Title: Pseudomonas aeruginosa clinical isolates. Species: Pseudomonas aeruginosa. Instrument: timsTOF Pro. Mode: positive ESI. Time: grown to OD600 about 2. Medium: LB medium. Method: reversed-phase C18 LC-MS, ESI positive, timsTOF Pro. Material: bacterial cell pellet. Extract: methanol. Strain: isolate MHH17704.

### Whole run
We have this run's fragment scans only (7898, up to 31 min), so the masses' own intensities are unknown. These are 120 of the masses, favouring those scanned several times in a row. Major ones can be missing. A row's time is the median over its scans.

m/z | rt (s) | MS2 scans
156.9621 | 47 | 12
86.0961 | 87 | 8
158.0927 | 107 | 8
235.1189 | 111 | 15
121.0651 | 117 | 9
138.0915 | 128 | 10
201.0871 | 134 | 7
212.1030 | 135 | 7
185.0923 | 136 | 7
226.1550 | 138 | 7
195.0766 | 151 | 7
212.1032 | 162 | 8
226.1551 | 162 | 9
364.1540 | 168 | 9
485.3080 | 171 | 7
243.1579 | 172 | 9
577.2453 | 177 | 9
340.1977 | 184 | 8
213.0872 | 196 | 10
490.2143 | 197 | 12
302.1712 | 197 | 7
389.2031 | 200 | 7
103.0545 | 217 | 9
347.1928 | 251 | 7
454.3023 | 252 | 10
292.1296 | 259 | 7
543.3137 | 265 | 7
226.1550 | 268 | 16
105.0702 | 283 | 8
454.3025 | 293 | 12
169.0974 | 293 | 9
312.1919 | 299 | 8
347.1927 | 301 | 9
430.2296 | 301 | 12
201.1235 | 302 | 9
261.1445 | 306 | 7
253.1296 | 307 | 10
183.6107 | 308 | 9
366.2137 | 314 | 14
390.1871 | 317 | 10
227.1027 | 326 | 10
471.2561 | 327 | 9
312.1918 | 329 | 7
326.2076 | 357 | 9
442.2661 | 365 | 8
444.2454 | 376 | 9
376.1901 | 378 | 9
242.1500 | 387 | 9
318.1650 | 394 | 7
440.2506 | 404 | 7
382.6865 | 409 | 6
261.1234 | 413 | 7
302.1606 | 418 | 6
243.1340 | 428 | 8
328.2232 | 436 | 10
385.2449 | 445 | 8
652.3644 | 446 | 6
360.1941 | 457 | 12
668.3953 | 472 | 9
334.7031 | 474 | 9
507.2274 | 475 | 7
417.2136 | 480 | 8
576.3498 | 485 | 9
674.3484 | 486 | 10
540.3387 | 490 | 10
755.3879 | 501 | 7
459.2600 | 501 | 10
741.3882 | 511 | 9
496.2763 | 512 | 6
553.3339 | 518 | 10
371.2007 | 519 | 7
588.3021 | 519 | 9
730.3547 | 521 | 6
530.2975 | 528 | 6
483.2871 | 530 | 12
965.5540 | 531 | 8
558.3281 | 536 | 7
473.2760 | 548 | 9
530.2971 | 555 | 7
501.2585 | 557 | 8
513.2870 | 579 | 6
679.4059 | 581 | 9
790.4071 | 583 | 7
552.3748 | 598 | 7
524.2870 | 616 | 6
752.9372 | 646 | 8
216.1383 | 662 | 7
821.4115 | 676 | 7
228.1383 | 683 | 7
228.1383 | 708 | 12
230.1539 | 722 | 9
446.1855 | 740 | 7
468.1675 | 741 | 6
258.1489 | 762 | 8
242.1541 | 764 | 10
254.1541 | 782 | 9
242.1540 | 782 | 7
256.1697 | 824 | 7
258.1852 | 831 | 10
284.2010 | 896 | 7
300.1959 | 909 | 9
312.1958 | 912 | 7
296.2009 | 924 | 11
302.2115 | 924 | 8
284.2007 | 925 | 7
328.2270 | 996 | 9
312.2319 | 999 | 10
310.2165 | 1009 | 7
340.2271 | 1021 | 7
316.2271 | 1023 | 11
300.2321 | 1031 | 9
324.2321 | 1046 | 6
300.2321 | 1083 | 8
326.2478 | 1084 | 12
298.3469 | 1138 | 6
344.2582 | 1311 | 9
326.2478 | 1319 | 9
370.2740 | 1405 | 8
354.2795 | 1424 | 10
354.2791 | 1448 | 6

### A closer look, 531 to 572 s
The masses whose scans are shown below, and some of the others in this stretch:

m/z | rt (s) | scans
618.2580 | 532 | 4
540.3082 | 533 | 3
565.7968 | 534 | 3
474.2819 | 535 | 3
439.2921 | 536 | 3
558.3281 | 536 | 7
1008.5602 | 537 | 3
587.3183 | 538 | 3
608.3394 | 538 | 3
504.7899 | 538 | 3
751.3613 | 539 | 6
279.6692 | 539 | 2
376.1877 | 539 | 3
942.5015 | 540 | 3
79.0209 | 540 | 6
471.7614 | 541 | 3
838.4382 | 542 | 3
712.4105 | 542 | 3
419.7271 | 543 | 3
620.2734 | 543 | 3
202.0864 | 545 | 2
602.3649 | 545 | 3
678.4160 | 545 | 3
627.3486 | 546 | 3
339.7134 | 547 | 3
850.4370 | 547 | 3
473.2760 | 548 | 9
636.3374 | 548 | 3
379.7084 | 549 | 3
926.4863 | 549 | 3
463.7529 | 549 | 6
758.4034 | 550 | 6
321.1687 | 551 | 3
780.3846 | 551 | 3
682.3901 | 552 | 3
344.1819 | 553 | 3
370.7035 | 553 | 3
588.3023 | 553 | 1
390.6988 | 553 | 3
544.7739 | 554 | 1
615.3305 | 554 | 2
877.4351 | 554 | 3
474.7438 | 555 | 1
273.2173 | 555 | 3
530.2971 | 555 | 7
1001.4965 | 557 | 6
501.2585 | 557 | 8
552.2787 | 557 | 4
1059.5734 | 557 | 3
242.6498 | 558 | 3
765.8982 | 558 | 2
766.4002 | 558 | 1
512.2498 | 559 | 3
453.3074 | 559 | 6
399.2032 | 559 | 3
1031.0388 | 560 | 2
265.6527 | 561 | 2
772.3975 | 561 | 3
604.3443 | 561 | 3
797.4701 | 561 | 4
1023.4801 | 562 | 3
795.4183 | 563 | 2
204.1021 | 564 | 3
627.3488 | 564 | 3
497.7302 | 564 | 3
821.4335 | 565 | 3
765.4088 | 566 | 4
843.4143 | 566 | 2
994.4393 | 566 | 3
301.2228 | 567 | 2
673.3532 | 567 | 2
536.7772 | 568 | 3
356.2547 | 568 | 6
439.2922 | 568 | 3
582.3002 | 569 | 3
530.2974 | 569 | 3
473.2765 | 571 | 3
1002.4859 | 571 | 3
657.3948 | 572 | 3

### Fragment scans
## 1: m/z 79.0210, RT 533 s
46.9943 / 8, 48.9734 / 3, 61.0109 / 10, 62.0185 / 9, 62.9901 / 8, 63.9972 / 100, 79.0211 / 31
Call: [M+H]+ of C2H6OS, probably Dimethyl sulfoxide, C[S+](C)[O-].
Chance of each structure for C2H6OS [M+H]+:
  Dimethyl sulfoxide, C[S+](C)[O-] (0.78)
  none of these (0.22)
Peaks:
  46.9943: CH3S+ loss of CH4O
  61.0109: C2H5S+ loss of H2O
  62.9901: CH3OS+ loss of CH4
  79.0211: C2H7OS+ precursor

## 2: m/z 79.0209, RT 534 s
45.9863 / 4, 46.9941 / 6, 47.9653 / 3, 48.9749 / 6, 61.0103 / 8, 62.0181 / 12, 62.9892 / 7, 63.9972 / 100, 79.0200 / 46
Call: [M+H]+ of C2H6OS, probably Dimethyl sulfoxide, C[S+](C)[O-].
Chance of each structure for C2H6OS [M+H]+:
  Dimethyl sulfoxide, C[S+](C)[O-] (0.78)
  none of these (0.22)
Peaks:
  46.9941: CH3S+ loss of CH4O
  48.9749: HOS+ loss of C2H6
  61.0103: C2H5S+ loss of H2O
  62.9892: CH3OS+ loss of CH4

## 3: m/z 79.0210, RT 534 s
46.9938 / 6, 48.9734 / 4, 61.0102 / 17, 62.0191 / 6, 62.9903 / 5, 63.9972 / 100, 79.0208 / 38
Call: [M+H]+ of C2H6OS, probably Dimethyl sulfoxide, C[S+](C)[O-].
Chance of each structure for C2H6OS [M+H]+:
  Dimethyl sulfoxide, C[S+](C)[O-] (0.78)
  none of these (0.22)
Peaks:
  61.0102: C2H5S+ loss of H2O
  62.9903: CH3OS+ loss of CH4
  79.0208: C2H7OS+ precursor

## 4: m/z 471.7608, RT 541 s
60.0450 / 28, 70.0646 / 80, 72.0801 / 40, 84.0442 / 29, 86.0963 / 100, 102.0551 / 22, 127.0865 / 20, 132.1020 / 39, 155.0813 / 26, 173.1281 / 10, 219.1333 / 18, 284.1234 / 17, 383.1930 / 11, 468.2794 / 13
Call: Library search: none. No formula scored well. Low-mass fragments fit 132.1020 C6H14NO2+, 127.0865 C6H11N2O+, 102.0551 C4H8NO2+, 86.0963 C5H12N+, 84.0442 C4H6NO+, 60.0450 C2H6NO+. Possible markers: 86.0963 (leucine or isoleucine immonium), 84.0442 (glutamate or glutamine fragment).

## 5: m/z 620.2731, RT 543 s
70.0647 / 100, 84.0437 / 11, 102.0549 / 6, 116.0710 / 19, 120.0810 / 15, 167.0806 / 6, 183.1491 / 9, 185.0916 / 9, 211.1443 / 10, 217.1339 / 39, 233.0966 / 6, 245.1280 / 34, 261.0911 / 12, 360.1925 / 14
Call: C29H42N5O8S+; most likely C29H41N5O8S as [M+H]+. No structure assigned. Class: Polypeptides.
Chance of each structure for C29H41N5O8S [M+H]+:
  CSCCC(NC(=O)C(N)CCC(=O)O)C(=O)N1CCCC1C(=O)NC(Cc1ccccc1)C(=O)N1CCCC1C(=O)O (in silico) (0.23)
  none of these (0.77)
Peaks:
  70.0647: C4H8N+
  84.0437: C4H6NO+
  102.0549: C4H8NO2+
  116.0710: C5H10NO2+
  120.0810: C8H10N+
  183.1491: C10H19N2O+
  185.0916: C8H13N2O3+
  211.1443: C11H19N2O2+
  217.1339: C13H17N2O+
  245.1280: C14H17N2O2+

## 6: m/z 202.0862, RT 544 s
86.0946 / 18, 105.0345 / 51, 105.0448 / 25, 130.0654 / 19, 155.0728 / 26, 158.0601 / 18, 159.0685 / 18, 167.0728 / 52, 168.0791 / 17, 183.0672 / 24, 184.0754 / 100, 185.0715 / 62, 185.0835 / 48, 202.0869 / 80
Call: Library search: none. No formula scored well. Neutral losses: H2O to 184.0754. Low-mass fragments fit 130.0654 C9H8N+. Possible markers: 130.0654 (indole methylene).

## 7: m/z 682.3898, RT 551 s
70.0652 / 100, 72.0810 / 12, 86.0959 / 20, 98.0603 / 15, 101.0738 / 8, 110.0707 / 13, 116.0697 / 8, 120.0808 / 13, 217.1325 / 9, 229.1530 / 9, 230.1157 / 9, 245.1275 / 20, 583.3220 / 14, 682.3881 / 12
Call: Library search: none. No formula scored well. Low-mass fragments fit 120.0808 C8H10N+, 98.0603 C5H8NO+, 72.0810 C4H10N+, 70.0652 C4H8N+. Possible markers: 70.0652 (proline immonium).

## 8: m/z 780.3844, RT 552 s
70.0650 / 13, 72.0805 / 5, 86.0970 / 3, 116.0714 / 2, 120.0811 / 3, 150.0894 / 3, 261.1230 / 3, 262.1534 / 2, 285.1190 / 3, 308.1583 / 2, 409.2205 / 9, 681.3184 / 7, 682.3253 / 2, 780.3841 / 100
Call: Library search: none. No formula scored well. Low-mass fragments fit 120.0811 C8H10N+, 86.0970 C5H12N+, 72.0805 C4H10N+, 70.0650 C4H8N+. Possible markers: 120.0811 (phenylalanine immonium), 86.0970 (leucine or isoleucine immonium), 70.0650 (proline immonium).

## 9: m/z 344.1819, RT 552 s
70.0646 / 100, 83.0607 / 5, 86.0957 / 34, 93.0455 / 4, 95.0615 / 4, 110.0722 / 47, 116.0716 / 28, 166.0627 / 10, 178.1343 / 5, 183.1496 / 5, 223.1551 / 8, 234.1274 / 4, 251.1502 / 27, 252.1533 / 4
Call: C15H26N3O6+; most likely C15H25N3O6 as [M+H]+. No structure assigned.
Peaks:
  70.0646: C4H8N+
  83.0607: C4H7N2+
  86.0957: C5H12N+
  93.0455: C5H5N2+
  110.0722: C5H8N3+
  116.0716: C5H10NO2+
  178.1343: C10H16N3+ loss of C5H10O6
  183.1496: C10H19N2O+ loss of C5H7NO5
  223.1551: C10H23O5+ loss of C5H3N3O
  251.1502: C11H23O6+ loss of C4H3N3

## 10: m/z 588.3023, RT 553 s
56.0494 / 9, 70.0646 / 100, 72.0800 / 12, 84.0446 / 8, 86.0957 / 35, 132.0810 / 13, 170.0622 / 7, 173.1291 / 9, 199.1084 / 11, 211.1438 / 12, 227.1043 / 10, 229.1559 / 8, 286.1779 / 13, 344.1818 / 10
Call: Ion formula probably C29H42N5O8+. This spectrum alone may not be enough to confirm it.
Chance of each structure for C29H41N5O8 [M+H]+:
  CC(C)C(NC(=O)C1CCCN1)C(=O)NC(CCC(=O)O)C(=O)N1CCCC1C(=O)NC(Cc1ccccc1)C(=O)O (0.27)
  none of these (0.73)
Peaks:
  56.0494: C3H6N+
  70.0646: C4H8N+
  72.0800: C4H10N+
  84.0446: C4H6NO+
  86.0957: C5H12N+
  132.0810: C9H10N+
  173.1291: C8H17N2O2+
  199.1084: C9H15N2O3+
  211.1438: C11H19N2O2+
  229.1559: C11H21N2O3+
  344.1818: C15H26N3O6+

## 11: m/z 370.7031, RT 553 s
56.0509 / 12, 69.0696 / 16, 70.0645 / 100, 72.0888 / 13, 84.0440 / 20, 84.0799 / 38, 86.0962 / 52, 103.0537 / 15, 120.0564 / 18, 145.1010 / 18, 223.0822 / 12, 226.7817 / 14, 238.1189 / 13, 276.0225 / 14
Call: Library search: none. No formula scored well. Low-mass fragments fit 145.1010 C11H13+, 86.0962 C5H12N+, 84.0440 C4H6NO+, 69.0696 C5H9+. Possible markers: 86.0962 (leucine or isoleucine immonium), 84.0440 (glutamate or glutamine fragment).

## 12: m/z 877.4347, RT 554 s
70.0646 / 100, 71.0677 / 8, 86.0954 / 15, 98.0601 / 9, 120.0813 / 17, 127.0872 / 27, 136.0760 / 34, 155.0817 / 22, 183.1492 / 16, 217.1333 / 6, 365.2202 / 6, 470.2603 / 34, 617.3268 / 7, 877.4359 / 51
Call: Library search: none. No formula scored well. Low-mass fragments fit 155.0817 C7H11N2O2+, 136.0760 C8H10NO+, 127.0872 C6H11N2O+, 120.0813 C8H10N+, 98.0601 C5H8NO+, 70.0646 C4H8N+. Possible markers: 136.0760 (tyrosine immonium), 120.0813 (phenylalanine immonium), 70.0646 (proline immonium).

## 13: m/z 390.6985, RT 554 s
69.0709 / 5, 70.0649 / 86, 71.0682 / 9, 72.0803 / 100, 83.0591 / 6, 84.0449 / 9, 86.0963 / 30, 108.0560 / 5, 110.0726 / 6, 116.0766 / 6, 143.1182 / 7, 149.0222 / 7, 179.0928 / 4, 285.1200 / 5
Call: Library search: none. No formula scored well. Low-mass fragments fit 143.1182 C7H15N2O+, 108.0560 C5H6N3+, 86.0963 C5H12N+, 84.0449 C4H6NO+, 72.0803 C4H10N+, 70.0649 C4H8N+. Possible markers: 86.0963 (leucine or isoleucine immonium), 70.0649 (proline immonium).

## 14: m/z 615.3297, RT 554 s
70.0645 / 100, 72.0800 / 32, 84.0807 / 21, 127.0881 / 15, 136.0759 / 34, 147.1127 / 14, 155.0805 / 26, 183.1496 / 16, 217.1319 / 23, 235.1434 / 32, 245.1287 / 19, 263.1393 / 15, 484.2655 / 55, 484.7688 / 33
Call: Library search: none. No formula scored well. Low-mass fragments fit 147.1127 C6H15N2O2+, 136.0759 C8H10NO+, 84.0807 C5H10N+. Possible markers: 136.0759 (tyrosine immonium), 84.0807 (lysine or pipecolate immonium).

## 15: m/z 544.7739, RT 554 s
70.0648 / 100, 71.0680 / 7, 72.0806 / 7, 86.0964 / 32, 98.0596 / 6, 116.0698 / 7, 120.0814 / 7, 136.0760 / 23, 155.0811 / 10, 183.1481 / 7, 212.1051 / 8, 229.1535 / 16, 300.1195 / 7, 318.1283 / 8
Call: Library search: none. No formula scored well. Low-mass fragments fit 136.0760 C8H10NO+, 120.0814 C8H10N+, 86.0964 C5H12N+, 72.0806 C4H10N+, 70.0648 C4H8N+. Possible markers: 136.0760 (tyrosine immonium), 86.0964 (leucine or isoleucine immonium), 70.0648 (proline immonium).

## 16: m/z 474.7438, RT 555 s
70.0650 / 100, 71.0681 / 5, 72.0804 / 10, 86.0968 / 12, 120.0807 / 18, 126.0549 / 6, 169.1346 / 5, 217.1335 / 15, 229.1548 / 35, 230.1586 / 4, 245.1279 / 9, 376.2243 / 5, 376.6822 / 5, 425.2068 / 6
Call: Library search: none. No formula scored well. Low-mass fragments fit 126.0549 C6H8NO2+, 120.0807 C8H10N+, 86.0968 C5H12N+, 72.0804 C4H10N+, 70.0650 C4H8N+. Possible markers: 120.0807 (phenylalanine immonium), 70.0650 (proline immonium).

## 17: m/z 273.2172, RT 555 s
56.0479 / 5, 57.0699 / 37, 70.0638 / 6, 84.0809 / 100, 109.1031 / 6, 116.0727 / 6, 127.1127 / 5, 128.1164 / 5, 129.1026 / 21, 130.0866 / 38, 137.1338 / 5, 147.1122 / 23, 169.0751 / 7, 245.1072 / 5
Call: [M+H]+ of C14H28N2O3; probably Lys-C8:0, CCCCCCCC(=O)NC(CCCCN)C(=O)O or a near isomer. Class: Carboxylic acids and derivatives.
Peaks:
  57.0699: C4H9+
  84.0809: C5H10N+ loss of C9H19NO3
  127.1127: C8H15O+ loss of C6H14N2O2
  129.1026: C6H13N2O+ loss of C8H16O2
  130.0866: C6H12NO2+ loss of C8H17NO
  147.1122: C6H15N2O2+ loss of C8H14O

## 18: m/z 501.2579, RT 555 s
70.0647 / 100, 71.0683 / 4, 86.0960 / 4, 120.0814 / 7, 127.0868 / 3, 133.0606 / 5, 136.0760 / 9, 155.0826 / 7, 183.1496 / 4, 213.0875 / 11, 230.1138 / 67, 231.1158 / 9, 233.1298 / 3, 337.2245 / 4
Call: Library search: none. No formula scored well. Low-mass fragments fit 136.0760 C8H10NO+, 120.0814 C8H10N+, 70.0647 C4H8N+. Possible markers: 70.0647 (proline immonium).

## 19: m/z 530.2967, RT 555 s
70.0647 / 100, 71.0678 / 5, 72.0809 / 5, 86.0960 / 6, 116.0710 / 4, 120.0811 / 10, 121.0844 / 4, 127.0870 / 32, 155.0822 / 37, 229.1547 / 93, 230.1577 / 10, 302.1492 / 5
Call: C27H40N5O6+; most likely C27H39N5O6 as [M+H]+. No structure assigned. Class: Polypeptides.
Chance of each structure for C27H39N5O6 [M+H]+:
  CCC(C)C(NC(=O)C1CCCN1C(=O)C(Cc1ccccc1)NC(=O)C1CCCN1C(=O)CN)C(=O)O (0.49)
  CC(C)CC(NC(=O)C1CCCN1C(=O)C(Cc1ccccc1)NC(=O)C1CCCN1C(=O)CN)C(=O)O (0.21)
  none of these (0.30)
Peaks:
  70.0647: C4H8N+
  72.0809: C4H10N+
  86.0960: C5H12N+
  120.0811: C8H10N+
  127.0870: C6H11N2O+
  155.0822: C7H11N2O2+
  229.1547: C11H21N2O3+
  302.1492: C16H20N3O3+

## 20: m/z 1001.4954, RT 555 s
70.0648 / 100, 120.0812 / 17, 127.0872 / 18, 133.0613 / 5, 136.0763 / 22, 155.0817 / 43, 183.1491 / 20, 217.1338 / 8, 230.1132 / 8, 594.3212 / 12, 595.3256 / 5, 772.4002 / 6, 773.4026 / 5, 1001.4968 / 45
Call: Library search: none. No formula scored well. Low-mass fragments fit 155.0817 C7H11N2O2+, 136.0763 C8H10NO+, 127.0872 C6H11N2O+, 120.0812 C8H10N+, 70.0648 C4H8N+. Possible markers: 136.0763 (tyrosine immonium), 120.0812 (phenylalanine immonium), 70.0648 (proline immonium).

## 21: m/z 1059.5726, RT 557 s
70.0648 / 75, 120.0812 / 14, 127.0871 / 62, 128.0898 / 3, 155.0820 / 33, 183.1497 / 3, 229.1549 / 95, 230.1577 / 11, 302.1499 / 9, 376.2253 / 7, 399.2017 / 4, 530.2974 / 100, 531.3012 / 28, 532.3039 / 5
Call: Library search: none. No formula scored well. Low-mass fragments fit 155.0820 C7H11N2O2+, 127.0871 C6H11N2O+, 120.0812 C8H10N+, 70.0648 C4H8N+. Possible markers: 70.0648 (proline immonium).

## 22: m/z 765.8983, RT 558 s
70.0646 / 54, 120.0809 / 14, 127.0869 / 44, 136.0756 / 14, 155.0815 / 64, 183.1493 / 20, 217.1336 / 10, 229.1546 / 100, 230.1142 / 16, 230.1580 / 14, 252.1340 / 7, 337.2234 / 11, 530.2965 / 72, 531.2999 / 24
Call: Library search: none. No formula scored well. Low-mass fragments fit 155.0815 C7H11N2O2+, 136.0756 C8H10NO+, 127.0869 C6H11N2O+, 120.0809 C8H10N+.

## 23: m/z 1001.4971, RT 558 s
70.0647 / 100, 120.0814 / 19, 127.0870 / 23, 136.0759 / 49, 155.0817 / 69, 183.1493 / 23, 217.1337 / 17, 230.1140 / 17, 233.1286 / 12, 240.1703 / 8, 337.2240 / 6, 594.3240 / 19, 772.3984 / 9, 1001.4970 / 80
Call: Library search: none. No formula scored well. Low-mass fragments fit 155.0817 C7H11N2O2+, 136.0759 C8H10NO+, 127.0870 C6H11N2O+, 120.0814 C8H10N+, 70.0647 C4H8N+. Possible markers: 136.0759 (tyrosine immonium), 120.0814 (phenylalanine immonium), 70.0647 (proline immonium).

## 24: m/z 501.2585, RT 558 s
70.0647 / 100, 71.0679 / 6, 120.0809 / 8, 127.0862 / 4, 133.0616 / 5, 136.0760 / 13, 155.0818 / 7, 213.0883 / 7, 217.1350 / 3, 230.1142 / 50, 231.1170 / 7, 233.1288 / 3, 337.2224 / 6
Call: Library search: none. No formula scored well. Low-mass fragments fit 155.0818 C7H11N2O2+, 136.0760 C8H10NO+, 120.0809 C8H10N+, 70.0647 C4H8N+. Possible markers: 70.0647 (proline immonium).

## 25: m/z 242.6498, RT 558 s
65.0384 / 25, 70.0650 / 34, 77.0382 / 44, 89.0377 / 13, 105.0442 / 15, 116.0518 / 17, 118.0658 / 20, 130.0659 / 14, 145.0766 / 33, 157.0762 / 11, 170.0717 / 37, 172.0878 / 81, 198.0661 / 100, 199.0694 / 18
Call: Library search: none. No formula scored well.

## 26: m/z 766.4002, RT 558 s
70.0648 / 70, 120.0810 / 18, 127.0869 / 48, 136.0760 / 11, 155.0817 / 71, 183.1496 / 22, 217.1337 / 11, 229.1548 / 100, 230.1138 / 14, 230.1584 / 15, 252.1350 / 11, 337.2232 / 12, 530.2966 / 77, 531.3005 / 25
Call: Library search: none. No formula scored well. Low-mass fragments fit 155.0817 C7H11N2O2+, 136.0760 C8H10NO+, 127.0869 C6H11N2O+, 120.0810 C8H10N+, 70.0648 C4H8N+. Possible markers: 120.0810 (phenylalanine immonium), 70.0648 (proline immonium).

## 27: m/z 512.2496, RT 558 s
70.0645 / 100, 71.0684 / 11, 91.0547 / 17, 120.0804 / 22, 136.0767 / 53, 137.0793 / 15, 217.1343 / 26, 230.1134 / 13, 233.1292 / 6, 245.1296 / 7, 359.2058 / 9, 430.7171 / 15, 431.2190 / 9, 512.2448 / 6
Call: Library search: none. No formula scored well. Low-mass fragments fit 120.0804 C8H10N+, 91.0547 C7H7+. Possible markers: 120.0804 (phenylalanine immonium), 91.0547 (benzyl or tropylium).

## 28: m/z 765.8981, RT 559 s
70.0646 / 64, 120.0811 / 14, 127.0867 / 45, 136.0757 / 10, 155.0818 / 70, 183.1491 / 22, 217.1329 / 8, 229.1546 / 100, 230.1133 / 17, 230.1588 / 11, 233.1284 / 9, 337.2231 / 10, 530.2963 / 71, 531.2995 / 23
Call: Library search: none. No formula scored well. Low-mass fragments fit 155.0818 C7H11N2O2+, 136.0757 C8H10NO+, 127.0867 C6H11N2O+, 120.0811 C8H10N+.

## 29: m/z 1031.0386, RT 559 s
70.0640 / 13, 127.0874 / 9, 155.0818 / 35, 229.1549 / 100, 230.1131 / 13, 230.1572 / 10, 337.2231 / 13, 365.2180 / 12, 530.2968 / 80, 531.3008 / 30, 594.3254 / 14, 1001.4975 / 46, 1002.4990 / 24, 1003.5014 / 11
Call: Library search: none. No formula scored well. Low-mass fragments fit 155.0818 C7H11N2O2+, 127.0874 C6H11N2O+.

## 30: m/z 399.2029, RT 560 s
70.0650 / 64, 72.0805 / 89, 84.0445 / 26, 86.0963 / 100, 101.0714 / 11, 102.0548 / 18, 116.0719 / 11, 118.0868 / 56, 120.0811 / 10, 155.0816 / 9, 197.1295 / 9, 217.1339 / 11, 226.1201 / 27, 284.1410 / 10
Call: C21H27N4O4+; most likely C21H26N4O4 as [M+H]+. No structure assigned. A better scan would help confirm this.
Peaks:
  70.0650: C4H8N+
  72.0805: C4H10N+
  84.0445: C4H6NO+
  86.0963: C5H12N+
  101.0714: C4H9N2O+
  102.0548: C4H8NO2+
  118.0868: C5H12NO2+
  120.0811: C8H10N+
  155.0816: C7H11N2O2+
  197.1295: C10H17N2O2+
  217.1339: C13H17N2O+ loss of C8H10N2O3
  226.1201: C12H18O4+•
  284.1410: C18H20O3+•

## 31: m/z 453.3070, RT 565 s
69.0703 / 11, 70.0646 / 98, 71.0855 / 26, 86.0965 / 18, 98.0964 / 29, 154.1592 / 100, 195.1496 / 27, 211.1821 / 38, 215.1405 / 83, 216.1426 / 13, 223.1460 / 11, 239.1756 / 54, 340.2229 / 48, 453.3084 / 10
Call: C23H41N4O5+; most likely C23H40N4O5 as [M+H]+. No structure assigned.
Peaks:
  69.0703: C5H9+
  70.0646: C4H8N+
  71.0855: C5H11+
  86.0965: C5H12N+
  98.0964: C6H12N+
  154.1592: C10H20N+
  195.1496: C11H19N2O+
  239.1756: C13H23N2O2+
  340.2229: C17H30N3O4+ loss of C6H11NO
  453.3084: C23H41N4O5+ precursor

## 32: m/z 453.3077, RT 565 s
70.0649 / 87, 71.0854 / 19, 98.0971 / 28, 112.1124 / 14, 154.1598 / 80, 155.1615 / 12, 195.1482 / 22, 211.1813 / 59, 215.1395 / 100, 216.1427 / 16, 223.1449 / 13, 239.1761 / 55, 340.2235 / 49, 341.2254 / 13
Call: C23H41N4O5+; most likely C23H40N4O5 as [M+H]+. No structure assigned.
Peaks:
  70.0649: C4H8N+
  71.0854: C5H11+
  98.0971: C6H12N+
  112.1124: C7H14N+
  154.1598: C10H20N+
  211.1813: C12H23N2O+
  215.1395: C10H19N2O3+
  223.1449: C12H19N2O2+
  239.1761: C13H23N2O2+
  340.2235: C17H30N3O4+ loss of C6H11NO

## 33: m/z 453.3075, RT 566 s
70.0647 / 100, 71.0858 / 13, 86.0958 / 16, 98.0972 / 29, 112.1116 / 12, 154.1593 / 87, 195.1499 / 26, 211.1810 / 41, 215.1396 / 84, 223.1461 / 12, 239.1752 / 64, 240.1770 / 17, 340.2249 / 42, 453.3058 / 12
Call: C23H41N4O5+; most likely C23H40N4O5 as [M+H]+. No structure assigned.
Peaks:
  70.0647: C4H8N+
  71.0858: C5H11+
  86.0958: C5H12N+
  98.0972: C6H12N+
  112.1116: C7H14N+
  154.1593: C10H20N+
  195.1499: C11H19N2O+
  211.1810: C12H23N2O+
  215.1396: C10H19N2O3+
  239.1752: C13H23N2O2+
  340.2249: C19H32O5+•
  453.3058: C23H41N4O5+ precursor

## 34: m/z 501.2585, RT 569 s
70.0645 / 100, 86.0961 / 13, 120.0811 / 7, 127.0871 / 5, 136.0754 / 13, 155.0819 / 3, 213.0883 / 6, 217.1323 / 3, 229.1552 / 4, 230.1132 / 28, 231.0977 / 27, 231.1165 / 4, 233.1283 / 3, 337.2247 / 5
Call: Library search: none. No formula scored well. Low-mass fragments fit 127.0871 C6H11N2O+, 120.0811 C8H10N+, 86.0961 C5H12N+.

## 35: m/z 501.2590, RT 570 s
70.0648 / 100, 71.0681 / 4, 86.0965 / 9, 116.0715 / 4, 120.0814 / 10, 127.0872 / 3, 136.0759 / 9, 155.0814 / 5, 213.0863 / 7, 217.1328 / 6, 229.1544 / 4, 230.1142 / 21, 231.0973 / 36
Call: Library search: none. No formula scored well. Low-mass fragments fit 136.0759 C8H10NO+, 120.0814 C8H10N+, 86.0965 C5H12N+, 70.0648 C4H8N+. Possible markers: 70.0648 (proline immonium).

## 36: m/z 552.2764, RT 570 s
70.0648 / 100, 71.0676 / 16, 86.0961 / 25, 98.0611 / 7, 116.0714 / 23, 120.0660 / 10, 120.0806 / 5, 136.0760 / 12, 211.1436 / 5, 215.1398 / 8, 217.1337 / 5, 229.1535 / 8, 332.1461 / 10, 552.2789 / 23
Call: This mass peaks at the same time as that of scan 19, and the two masses fit one molecule, C27H39N5O6, as [M+H]+ there and [M+Na]+ here. Going by this scan only: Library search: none. No formula scored well. Low-mass fragments fit 136.0760 C8H10NO+, 120.0806 C8H10N+, 120.0660 C4H10NO3+, 116.0714 C5H10NO2+, 86.0961 C5H12N+, 70.0648 C4H8N+. Possible markers: 86.0961 (leucine or isoleucine immonium), 70.0648 (proline immonium).

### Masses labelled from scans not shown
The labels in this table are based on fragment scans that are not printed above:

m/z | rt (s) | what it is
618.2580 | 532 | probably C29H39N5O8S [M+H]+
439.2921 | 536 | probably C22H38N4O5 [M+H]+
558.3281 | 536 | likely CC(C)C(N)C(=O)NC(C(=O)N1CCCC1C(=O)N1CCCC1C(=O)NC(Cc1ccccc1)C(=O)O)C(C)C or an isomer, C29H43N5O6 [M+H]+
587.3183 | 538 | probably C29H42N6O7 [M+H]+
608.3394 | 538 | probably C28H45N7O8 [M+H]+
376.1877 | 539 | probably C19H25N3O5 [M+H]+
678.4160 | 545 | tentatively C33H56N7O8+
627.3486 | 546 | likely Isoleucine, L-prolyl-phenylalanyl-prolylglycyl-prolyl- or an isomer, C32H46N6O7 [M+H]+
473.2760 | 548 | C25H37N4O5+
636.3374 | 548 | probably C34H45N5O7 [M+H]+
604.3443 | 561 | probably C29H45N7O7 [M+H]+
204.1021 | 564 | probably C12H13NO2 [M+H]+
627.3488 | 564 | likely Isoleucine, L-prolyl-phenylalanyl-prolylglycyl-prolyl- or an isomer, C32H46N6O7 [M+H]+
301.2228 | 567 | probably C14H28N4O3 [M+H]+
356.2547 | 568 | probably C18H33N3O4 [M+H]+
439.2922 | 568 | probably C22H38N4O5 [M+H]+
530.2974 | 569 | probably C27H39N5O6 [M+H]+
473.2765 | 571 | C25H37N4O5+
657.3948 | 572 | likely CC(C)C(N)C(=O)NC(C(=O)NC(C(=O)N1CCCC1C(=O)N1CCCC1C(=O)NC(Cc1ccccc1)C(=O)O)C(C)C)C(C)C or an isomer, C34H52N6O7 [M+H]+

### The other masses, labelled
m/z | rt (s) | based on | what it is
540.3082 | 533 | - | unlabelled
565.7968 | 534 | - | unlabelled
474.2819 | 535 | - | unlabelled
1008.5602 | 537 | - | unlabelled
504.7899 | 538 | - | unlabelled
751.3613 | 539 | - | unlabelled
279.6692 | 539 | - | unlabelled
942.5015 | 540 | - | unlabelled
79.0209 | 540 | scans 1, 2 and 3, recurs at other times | likely Dimethyl sulfoxide, C2H6OS [M+H]+, usually a lab contaminant (perhaps background, or a peak's tail)
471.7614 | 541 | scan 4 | unlabelled
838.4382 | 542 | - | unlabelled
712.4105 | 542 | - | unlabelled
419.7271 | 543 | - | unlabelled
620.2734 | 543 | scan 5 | probably C29H41N5O8S [M+H]+
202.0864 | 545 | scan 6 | unlabelled
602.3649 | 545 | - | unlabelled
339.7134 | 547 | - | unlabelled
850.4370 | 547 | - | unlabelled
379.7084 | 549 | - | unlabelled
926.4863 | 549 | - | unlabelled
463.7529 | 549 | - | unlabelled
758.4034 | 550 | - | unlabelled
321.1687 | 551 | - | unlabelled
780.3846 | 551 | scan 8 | unlabelled
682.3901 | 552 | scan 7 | unlabelled
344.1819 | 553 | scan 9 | probably C15H25N3O6 [M+H]+
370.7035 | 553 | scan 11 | unlabelled
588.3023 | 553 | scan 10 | tentatively C29H42N5O8+
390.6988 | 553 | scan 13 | unlabelled
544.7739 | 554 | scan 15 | unlabelled
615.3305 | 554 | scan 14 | unlabelled
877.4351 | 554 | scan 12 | unlabelled
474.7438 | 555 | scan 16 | unlabelled
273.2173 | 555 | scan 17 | likely Lys-C8:0 or an isomer, C14H28N2O3 [M+H]+
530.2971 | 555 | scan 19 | probably C27H39N5O6 [M+H]+
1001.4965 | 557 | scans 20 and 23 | unlabelled
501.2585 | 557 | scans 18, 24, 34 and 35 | unlabelled
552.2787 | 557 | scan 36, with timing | probably [M+Na]+ of the molecule that gives 530.2971 (C27H39N5O6)
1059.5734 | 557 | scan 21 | unlabelled
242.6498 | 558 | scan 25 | unlabelled
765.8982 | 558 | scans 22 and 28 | unlabelled
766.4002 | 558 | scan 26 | unlabelled
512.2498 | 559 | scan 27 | unlabelled
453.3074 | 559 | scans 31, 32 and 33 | probably C23H40N4O5 [M+H]+
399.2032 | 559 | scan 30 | probably C21H26N4O4 [M+H]+
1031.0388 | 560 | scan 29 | unlabelled
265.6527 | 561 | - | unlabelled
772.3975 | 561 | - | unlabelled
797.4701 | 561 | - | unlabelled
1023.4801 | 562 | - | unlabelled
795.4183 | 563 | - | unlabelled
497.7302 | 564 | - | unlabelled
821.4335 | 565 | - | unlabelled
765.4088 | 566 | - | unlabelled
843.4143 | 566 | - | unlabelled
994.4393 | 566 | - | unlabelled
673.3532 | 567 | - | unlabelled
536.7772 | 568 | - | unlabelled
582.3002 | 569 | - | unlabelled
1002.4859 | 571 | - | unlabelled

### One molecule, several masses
- At 555 s, 2 masses probably come from one molecule, C27H39N5O6: 530.2971 [M+H]+ and 552.2787 [M+Na]+.